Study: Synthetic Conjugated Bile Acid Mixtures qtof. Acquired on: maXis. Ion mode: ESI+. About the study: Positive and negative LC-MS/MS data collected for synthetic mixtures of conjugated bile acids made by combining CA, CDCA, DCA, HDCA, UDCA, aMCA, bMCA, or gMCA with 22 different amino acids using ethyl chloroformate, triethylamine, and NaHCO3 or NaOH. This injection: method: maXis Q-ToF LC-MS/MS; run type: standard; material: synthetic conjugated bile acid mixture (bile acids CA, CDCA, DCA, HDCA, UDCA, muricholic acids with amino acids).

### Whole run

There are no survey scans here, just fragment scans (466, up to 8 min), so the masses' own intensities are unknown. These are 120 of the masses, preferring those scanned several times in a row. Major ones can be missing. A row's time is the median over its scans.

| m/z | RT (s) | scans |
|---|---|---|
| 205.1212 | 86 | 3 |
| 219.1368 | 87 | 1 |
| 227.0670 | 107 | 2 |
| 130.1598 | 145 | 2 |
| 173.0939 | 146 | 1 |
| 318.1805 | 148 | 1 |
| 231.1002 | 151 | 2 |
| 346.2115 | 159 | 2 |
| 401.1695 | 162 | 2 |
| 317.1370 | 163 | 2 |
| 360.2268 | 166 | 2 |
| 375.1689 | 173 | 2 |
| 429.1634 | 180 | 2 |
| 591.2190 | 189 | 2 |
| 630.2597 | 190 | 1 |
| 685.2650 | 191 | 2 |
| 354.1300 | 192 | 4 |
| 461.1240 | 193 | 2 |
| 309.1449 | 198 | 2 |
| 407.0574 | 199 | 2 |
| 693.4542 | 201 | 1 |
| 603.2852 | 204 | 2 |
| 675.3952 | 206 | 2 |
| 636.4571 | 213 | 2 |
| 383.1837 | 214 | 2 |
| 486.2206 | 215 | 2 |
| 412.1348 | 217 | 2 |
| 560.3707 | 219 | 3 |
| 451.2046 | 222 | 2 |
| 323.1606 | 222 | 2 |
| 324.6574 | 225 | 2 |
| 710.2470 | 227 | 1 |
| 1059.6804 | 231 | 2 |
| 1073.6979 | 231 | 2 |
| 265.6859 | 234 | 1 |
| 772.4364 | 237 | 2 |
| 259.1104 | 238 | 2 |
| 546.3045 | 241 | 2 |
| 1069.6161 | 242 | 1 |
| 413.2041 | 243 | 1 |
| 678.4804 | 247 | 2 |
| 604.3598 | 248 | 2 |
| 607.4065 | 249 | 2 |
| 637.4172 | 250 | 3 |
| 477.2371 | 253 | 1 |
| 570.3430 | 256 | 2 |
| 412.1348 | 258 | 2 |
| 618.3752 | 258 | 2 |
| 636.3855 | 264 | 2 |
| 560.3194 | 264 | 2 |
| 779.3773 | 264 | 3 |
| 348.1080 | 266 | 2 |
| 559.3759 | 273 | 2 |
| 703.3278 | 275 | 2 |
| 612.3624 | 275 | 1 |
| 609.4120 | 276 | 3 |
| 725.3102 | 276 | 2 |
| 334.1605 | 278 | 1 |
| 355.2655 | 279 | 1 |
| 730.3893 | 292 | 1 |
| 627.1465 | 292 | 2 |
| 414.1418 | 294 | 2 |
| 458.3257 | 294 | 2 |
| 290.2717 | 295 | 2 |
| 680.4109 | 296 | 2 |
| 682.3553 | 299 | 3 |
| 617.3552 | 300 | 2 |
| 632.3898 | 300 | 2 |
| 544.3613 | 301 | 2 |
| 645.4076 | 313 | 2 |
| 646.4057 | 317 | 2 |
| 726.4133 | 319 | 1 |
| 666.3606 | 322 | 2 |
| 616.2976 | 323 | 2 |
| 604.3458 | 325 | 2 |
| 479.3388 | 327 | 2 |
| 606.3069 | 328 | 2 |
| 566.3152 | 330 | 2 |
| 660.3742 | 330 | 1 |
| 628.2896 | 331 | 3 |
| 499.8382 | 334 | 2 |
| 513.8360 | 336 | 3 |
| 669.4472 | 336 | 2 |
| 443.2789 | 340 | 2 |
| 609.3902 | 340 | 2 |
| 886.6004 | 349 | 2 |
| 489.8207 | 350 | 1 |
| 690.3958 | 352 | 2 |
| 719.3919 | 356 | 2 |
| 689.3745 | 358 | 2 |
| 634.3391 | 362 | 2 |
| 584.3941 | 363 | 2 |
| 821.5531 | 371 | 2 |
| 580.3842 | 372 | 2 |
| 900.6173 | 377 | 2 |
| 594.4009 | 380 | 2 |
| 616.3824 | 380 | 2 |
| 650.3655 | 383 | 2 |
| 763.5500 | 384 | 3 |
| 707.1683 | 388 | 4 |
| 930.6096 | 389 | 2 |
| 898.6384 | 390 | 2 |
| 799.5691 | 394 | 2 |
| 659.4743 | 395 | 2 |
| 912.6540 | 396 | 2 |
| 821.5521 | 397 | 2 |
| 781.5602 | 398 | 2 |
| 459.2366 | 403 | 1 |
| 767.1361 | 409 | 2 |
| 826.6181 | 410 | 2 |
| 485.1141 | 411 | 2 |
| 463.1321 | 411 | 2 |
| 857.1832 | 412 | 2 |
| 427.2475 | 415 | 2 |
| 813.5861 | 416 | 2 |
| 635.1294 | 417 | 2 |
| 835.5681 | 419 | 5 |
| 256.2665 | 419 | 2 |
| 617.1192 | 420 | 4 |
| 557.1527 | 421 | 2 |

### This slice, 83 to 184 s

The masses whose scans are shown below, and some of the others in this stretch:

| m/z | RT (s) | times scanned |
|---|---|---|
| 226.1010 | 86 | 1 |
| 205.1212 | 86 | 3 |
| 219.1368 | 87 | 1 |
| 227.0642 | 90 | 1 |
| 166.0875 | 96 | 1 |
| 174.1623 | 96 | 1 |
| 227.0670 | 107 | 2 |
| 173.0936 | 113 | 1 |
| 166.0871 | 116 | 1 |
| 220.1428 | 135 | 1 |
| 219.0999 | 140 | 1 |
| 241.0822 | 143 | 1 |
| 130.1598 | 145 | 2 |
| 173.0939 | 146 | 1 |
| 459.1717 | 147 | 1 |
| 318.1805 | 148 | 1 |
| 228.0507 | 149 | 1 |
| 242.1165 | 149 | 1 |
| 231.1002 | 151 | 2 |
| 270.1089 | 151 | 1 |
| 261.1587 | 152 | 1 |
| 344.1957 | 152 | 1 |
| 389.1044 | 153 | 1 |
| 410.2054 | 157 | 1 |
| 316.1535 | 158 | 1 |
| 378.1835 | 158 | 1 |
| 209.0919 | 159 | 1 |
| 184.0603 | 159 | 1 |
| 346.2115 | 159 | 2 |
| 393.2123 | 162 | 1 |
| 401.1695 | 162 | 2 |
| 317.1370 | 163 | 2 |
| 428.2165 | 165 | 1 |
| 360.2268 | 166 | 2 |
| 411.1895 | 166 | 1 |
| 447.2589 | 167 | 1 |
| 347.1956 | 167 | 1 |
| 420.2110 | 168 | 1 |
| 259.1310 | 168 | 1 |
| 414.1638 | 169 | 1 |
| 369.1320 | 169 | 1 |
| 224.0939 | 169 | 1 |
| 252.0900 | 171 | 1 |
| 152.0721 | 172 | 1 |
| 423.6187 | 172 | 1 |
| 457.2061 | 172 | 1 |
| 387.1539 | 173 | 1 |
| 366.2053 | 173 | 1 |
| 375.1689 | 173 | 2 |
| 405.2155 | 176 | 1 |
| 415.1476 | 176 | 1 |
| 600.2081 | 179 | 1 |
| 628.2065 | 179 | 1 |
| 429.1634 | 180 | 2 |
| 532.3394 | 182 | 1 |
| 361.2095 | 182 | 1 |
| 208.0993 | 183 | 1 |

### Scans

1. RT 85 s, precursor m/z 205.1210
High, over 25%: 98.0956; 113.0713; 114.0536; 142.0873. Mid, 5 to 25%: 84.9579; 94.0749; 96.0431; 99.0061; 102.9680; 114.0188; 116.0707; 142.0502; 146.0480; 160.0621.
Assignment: Low-mass fragments fit 98.0956 C6H12N+. No confident formula. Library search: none.

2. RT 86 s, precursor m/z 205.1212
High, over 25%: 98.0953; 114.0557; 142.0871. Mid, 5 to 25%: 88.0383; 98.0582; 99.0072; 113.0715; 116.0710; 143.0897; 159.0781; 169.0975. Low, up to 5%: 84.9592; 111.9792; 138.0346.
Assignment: Low-mass fragments fit 98.0953 C6H12N+. No confident formula. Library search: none.

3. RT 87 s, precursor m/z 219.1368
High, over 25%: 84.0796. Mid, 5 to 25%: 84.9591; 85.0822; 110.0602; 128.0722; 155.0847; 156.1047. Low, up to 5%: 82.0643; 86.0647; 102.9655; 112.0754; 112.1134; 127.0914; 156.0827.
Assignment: Likely formula C9H18N2O4 ([M+H]+, ion C9H19N2O4+). A better scan would help confirm this.
Peak formulas, by exact mass:
  m/z 82.0643 C5H8N+
  m/z 84.0796 C5H10N+
  m/z 110.0602 C6H8NO+
  m/z 112.0754 C6H10NO+
  m/z 128.0722 C6H10NO2+ loss of C3H9NO2
  m/z 156.1047 C8H14NO2+ loss of CH5NO2

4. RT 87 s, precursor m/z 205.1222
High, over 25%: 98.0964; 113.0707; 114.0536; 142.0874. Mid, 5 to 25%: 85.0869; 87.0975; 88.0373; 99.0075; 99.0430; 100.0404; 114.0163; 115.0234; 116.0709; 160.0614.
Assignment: Low-mass fragments fit 98.0964 C6H12N+. No confident formula. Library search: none.

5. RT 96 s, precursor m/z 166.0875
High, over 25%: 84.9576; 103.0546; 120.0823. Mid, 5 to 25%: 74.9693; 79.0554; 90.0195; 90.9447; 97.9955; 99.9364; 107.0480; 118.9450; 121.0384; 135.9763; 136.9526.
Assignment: Likely formula C9H11NO2 ([M+H]+, ion C9H12NO2+).
Peak formulas, by exact mass:
  m/z 79.0554 C6H7+ loss of C3H5NO2
  m/z 103.0546 C8H7+ loss of CH5NO2
  m/z 120.0823 C8H10N+ loss of CH2O2
Structure candidates for C9H11NO2 [M+H]+, most likely first:
  Phenylalanine, NC(Cc1ccccc1)C(=O)O, p=18%
  not listed, p=82%

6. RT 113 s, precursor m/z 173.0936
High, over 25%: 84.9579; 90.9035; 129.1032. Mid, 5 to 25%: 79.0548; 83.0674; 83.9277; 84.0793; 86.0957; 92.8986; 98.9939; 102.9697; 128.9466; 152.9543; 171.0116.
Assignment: Losses from the precursor: CO2 to 129.1032. No confident formula. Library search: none.

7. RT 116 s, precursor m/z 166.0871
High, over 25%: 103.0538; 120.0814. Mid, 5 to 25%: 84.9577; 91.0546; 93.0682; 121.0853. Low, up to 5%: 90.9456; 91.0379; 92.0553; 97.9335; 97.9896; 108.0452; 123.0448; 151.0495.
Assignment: Losses from the precursor: CH2O2 to 120.0814. Tentative formulas, best first: C9H12NO2+ 0.58. Top candidate: [M+H]+ of C9H11NO2. If C9H12NO2+: fragment formulas: 120.0814 C8H10N+, 103.0538 C8H7+, 91.0546 C7H7+. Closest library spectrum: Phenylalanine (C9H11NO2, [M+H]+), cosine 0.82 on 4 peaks; too weak to name it.

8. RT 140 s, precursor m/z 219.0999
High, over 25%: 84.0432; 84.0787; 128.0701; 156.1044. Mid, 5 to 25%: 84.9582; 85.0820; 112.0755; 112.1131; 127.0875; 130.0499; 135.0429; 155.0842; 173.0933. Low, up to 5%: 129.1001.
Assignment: Ion formula probably C8H15N2O5+. A better scan would help confirm this.

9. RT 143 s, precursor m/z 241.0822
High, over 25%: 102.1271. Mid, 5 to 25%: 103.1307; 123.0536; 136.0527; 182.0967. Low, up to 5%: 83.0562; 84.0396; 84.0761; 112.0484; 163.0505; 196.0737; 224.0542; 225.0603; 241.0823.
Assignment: Ion formula probably C8H14N2NaO5+. This ion alone may not settle the call. Some main peaks are unassigned, so the spectrum may be mixed.

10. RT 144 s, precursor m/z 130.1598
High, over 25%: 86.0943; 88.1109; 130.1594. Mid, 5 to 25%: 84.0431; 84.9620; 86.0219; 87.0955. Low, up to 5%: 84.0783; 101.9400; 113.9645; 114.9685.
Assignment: Composition C8H20N+; not identified further. Class: Organonitrogen compounds. A better scan would help confirm this.
Peak formulas, by exact mass:
  m/z 88.1109 C5H14N+ loss of C3H6
  m/z 130.1594 C8H20N+ (precursor)

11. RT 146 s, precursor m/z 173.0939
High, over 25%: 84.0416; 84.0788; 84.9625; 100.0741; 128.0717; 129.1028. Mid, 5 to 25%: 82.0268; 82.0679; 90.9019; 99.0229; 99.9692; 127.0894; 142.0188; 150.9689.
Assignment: Ion formula probably C7H13N2O3+.

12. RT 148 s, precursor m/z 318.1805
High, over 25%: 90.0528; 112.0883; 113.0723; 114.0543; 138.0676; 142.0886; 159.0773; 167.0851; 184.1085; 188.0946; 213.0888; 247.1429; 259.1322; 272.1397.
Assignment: Losses from the precursor: C2H6O to 272.1397. Low-mass fragments fit 113.0723 C5H9N2O+. Tentative formulas, best first: C12H24N5O5+ 0.11. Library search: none.

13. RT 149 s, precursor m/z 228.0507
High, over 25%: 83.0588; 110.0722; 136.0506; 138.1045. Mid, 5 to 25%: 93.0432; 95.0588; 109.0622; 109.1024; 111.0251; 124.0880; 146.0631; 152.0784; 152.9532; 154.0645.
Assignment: No confident formula. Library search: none.

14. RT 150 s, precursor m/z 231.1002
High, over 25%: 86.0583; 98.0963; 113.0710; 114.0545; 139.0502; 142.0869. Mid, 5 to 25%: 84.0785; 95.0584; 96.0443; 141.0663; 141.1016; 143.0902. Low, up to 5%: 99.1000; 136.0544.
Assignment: Composition C9H15N2O5+; not identified further. Class: Carboxylic acids and derivatives. A better scan would help confirm this.
Peak formulas, by exact mass:
  m/z 96.0443 C5H6NO+
  m/z 98.0963 C6H12N+
  m/z 113.0710 C5H9N2O+
  m/z 114.0545 C5H8NO2+
  m/z 139.0502 C6H7N2O2+ loss of C3H8O3
  m/z 141.0663 C6H9N2O2+ loss of C3H6O3
  m/z 141.1016 C7H13N2O+ loss of C2H2O4
  m/z 142.0869 C7H12NO2+ loss of C2H3NO3

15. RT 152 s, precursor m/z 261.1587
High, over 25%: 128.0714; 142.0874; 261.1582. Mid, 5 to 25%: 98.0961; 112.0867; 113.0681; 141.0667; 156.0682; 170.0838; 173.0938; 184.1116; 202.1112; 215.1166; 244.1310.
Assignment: Likely formula C10H20N4O4 ([M+H]+, ion C10H21N4O4+). Class: Carboxylic acids and derivatives.
Peak formulas, by exact mass:
  m/z 98.0961 C6H12N+
  m/z 112.0867 C5H10N3+
  m/z 128.0714 C6H10NO2+
  m/z 141.0667 C6H9N2O2+
  m/z 142.0874 C7H12NO2+
  m/z 156.0682 C7H10NO3+
  m/z 170.0838 C8H12NO3+ loss of C2H9N3O
  m/z 173.0938 C7H13N2O3+ loss of C3H8N2O
  m/z 202.1112 C9H16NO4+ loss of CH5N3
  m/z 215.1166 C8H15N4O3+ loss of C2H6O
  m/z 244.1310 C10H18N3O4+ loss of NH3
  m/z 261.1582 C10H21N4O4+ (precursor)

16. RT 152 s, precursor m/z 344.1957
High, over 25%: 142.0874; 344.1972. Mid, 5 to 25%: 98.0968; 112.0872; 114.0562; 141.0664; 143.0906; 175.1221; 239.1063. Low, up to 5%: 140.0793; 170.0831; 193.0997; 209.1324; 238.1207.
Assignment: Low-mass fragments fit 98.0968 C6H12N+. Tentative formulas, best first: C19H26N3O3+ 0.30. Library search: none.

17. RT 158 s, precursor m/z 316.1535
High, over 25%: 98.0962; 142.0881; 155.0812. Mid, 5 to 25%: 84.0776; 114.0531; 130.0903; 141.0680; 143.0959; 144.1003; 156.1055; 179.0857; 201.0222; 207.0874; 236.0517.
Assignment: Low-mass fragments fit 98.0962 C6H12N+. No confident formula. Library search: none.

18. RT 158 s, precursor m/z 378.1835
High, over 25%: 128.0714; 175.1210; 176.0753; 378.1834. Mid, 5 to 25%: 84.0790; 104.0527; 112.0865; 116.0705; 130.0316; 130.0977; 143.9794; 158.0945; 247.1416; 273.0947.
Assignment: Low-mass fragments fit 116.0705 C5H10NO2+. Tentative formulas, best first: C19H28N3O3S+ 0.11. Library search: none.

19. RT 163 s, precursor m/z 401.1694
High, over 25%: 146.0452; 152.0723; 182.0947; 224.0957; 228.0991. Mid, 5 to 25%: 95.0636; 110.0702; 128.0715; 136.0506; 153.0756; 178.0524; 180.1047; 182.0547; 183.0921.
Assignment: Tentative formulas, best first: C21H25N2O6+ 0.28. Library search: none.

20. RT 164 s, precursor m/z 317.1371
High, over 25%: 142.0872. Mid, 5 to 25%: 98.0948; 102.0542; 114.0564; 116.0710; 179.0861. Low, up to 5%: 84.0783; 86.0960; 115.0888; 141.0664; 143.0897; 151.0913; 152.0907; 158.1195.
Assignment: Low-mass fragments fit 116.0710 C5H10NO2+, 114.0564 C5H8NO2+, 102.0542 C4H8NO2+. No confident formula. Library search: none.

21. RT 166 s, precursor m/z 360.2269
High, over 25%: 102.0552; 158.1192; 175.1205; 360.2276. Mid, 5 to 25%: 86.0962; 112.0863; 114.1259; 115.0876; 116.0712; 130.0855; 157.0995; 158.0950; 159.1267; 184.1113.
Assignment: Low-mass fragments fit 116.0712 C5H10NO2+, 115.0876 C5H11N2O+, 102.0552 C4H8NO2+, 86.0962 C5H12N+. Often a marker: 86.0962 (leucine or isoleucine immonium); isomers are possible. Tentative formulas, best first: C20H30N3O3+ 0.14. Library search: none.

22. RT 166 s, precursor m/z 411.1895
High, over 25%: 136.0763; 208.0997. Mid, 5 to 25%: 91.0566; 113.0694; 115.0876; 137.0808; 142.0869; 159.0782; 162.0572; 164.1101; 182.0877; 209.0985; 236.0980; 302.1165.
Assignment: Low-mass fragments fit 115.0876 C5H11N2O+. Tentative formulas, best first: C19H23N8O3+ 0.09. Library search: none.

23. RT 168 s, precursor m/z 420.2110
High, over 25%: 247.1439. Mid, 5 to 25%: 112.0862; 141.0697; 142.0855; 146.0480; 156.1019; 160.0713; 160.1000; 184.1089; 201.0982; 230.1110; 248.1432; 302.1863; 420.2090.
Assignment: No confident formula. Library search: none.

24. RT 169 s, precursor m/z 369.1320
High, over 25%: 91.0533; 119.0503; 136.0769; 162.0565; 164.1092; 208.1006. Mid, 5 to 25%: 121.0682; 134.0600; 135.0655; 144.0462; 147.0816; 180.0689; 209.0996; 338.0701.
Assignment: Tentative formulas, best first: C13H25N2O8S+ 0.15. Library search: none.

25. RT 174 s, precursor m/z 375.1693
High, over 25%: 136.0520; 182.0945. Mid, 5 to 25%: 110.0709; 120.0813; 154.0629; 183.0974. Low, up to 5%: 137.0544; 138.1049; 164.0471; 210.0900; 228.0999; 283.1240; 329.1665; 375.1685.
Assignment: Tentative formulas, best first: C15H27N4O5S+ 0.12. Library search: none.

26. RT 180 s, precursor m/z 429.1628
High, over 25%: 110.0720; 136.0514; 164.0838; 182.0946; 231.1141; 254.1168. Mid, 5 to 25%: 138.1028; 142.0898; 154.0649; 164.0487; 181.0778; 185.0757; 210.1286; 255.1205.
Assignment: Tentative formulas, best first: C17H25N4O9+ 0.14. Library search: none.

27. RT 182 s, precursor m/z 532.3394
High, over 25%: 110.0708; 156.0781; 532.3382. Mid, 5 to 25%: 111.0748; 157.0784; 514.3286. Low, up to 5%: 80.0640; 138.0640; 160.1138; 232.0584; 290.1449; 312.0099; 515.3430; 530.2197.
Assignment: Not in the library, but it fragments like *NC(Cc1ncc[nH]1)C(=O)O with * = one 20:2 acyl chain offset by +86.0004 = +C3H2O3. Formula C29H45N3O6, [M+H]+. The formula is firmer than the structure.
Peak formulas, by exact mass:
  m/z 110.0708 C5H8N3+
  m/z 156.0781 C6H10N3O2+
  m/z 157.0784 C10H9N2+
  m/z 514.3286 C29H44N3O5+ loss of H2O
  m/z 532.3382 C29H46N3O6+ (precursor)

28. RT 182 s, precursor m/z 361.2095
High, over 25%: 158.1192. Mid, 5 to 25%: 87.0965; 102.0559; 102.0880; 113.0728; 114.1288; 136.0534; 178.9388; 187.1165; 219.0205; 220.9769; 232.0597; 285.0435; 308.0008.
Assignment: Low-mass fragments fit 114.1288 C7H16N+, 113.0728 C5H9N2O+, 102.0559 C4H8NO2+. No confident formula. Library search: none.

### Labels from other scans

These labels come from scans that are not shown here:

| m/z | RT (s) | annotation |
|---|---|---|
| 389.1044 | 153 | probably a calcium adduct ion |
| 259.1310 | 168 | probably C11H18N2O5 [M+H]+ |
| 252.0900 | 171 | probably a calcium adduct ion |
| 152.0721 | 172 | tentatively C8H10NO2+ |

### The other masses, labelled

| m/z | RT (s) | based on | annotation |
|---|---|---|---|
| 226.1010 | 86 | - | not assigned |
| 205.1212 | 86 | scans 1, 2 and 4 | not assigned |
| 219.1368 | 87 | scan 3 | probably C9H18N2O4 [M+H]+ |
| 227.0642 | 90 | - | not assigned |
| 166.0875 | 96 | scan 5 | probably C9H11NO2 [M+H]+ |
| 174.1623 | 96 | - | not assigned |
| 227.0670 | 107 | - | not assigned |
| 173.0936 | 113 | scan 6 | not assigned |
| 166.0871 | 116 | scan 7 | not assigned |
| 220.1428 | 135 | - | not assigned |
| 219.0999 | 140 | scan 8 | tentatively C8H15N2O5+ |
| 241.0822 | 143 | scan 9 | tentatively C8H14N2NaO5+ (the spectrum may be mixed) |
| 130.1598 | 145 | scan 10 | probably C8H20N+ |
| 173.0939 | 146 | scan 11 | tentatively C7H13N2O3+ |
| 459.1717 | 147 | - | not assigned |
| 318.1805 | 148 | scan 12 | not assigned |
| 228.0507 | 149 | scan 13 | not assigned |
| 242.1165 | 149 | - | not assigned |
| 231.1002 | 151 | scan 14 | probably C9H15N2O5+ |
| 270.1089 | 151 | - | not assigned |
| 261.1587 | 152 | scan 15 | probably C10H20N4O4 [M+H]+ |
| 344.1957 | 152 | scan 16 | not assigned |
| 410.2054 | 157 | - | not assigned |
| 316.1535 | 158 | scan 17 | not assigned |
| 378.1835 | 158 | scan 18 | not assigned |
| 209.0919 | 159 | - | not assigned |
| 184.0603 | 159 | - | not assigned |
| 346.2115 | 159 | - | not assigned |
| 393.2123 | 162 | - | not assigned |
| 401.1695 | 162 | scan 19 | not assigned |
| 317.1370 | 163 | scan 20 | not assigned |
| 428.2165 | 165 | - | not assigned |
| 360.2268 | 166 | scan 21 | not assigned |
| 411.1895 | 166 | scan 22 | not assigned |
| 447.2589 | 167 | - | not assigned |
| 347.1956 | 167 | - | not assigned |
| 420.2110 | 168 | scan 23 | not assigned |
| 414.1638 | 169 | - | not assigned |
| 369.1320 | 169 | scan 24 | not assigned |
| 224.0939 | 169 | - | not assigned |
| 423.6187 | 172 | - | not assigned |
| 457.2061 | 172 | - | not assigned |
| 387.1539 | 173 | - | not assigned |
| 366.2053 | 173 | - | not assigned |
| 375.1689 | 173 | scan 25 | not assigned |
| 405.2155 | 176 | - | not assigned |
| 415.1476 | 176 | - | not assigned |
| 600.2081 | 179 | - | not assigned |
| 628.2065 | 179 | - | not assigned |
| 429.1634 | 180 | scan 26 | not assigned |
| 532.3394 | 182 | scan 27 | probably C29H45N3O6 [M+H]+ |
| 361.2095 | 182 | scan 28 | not assigned |
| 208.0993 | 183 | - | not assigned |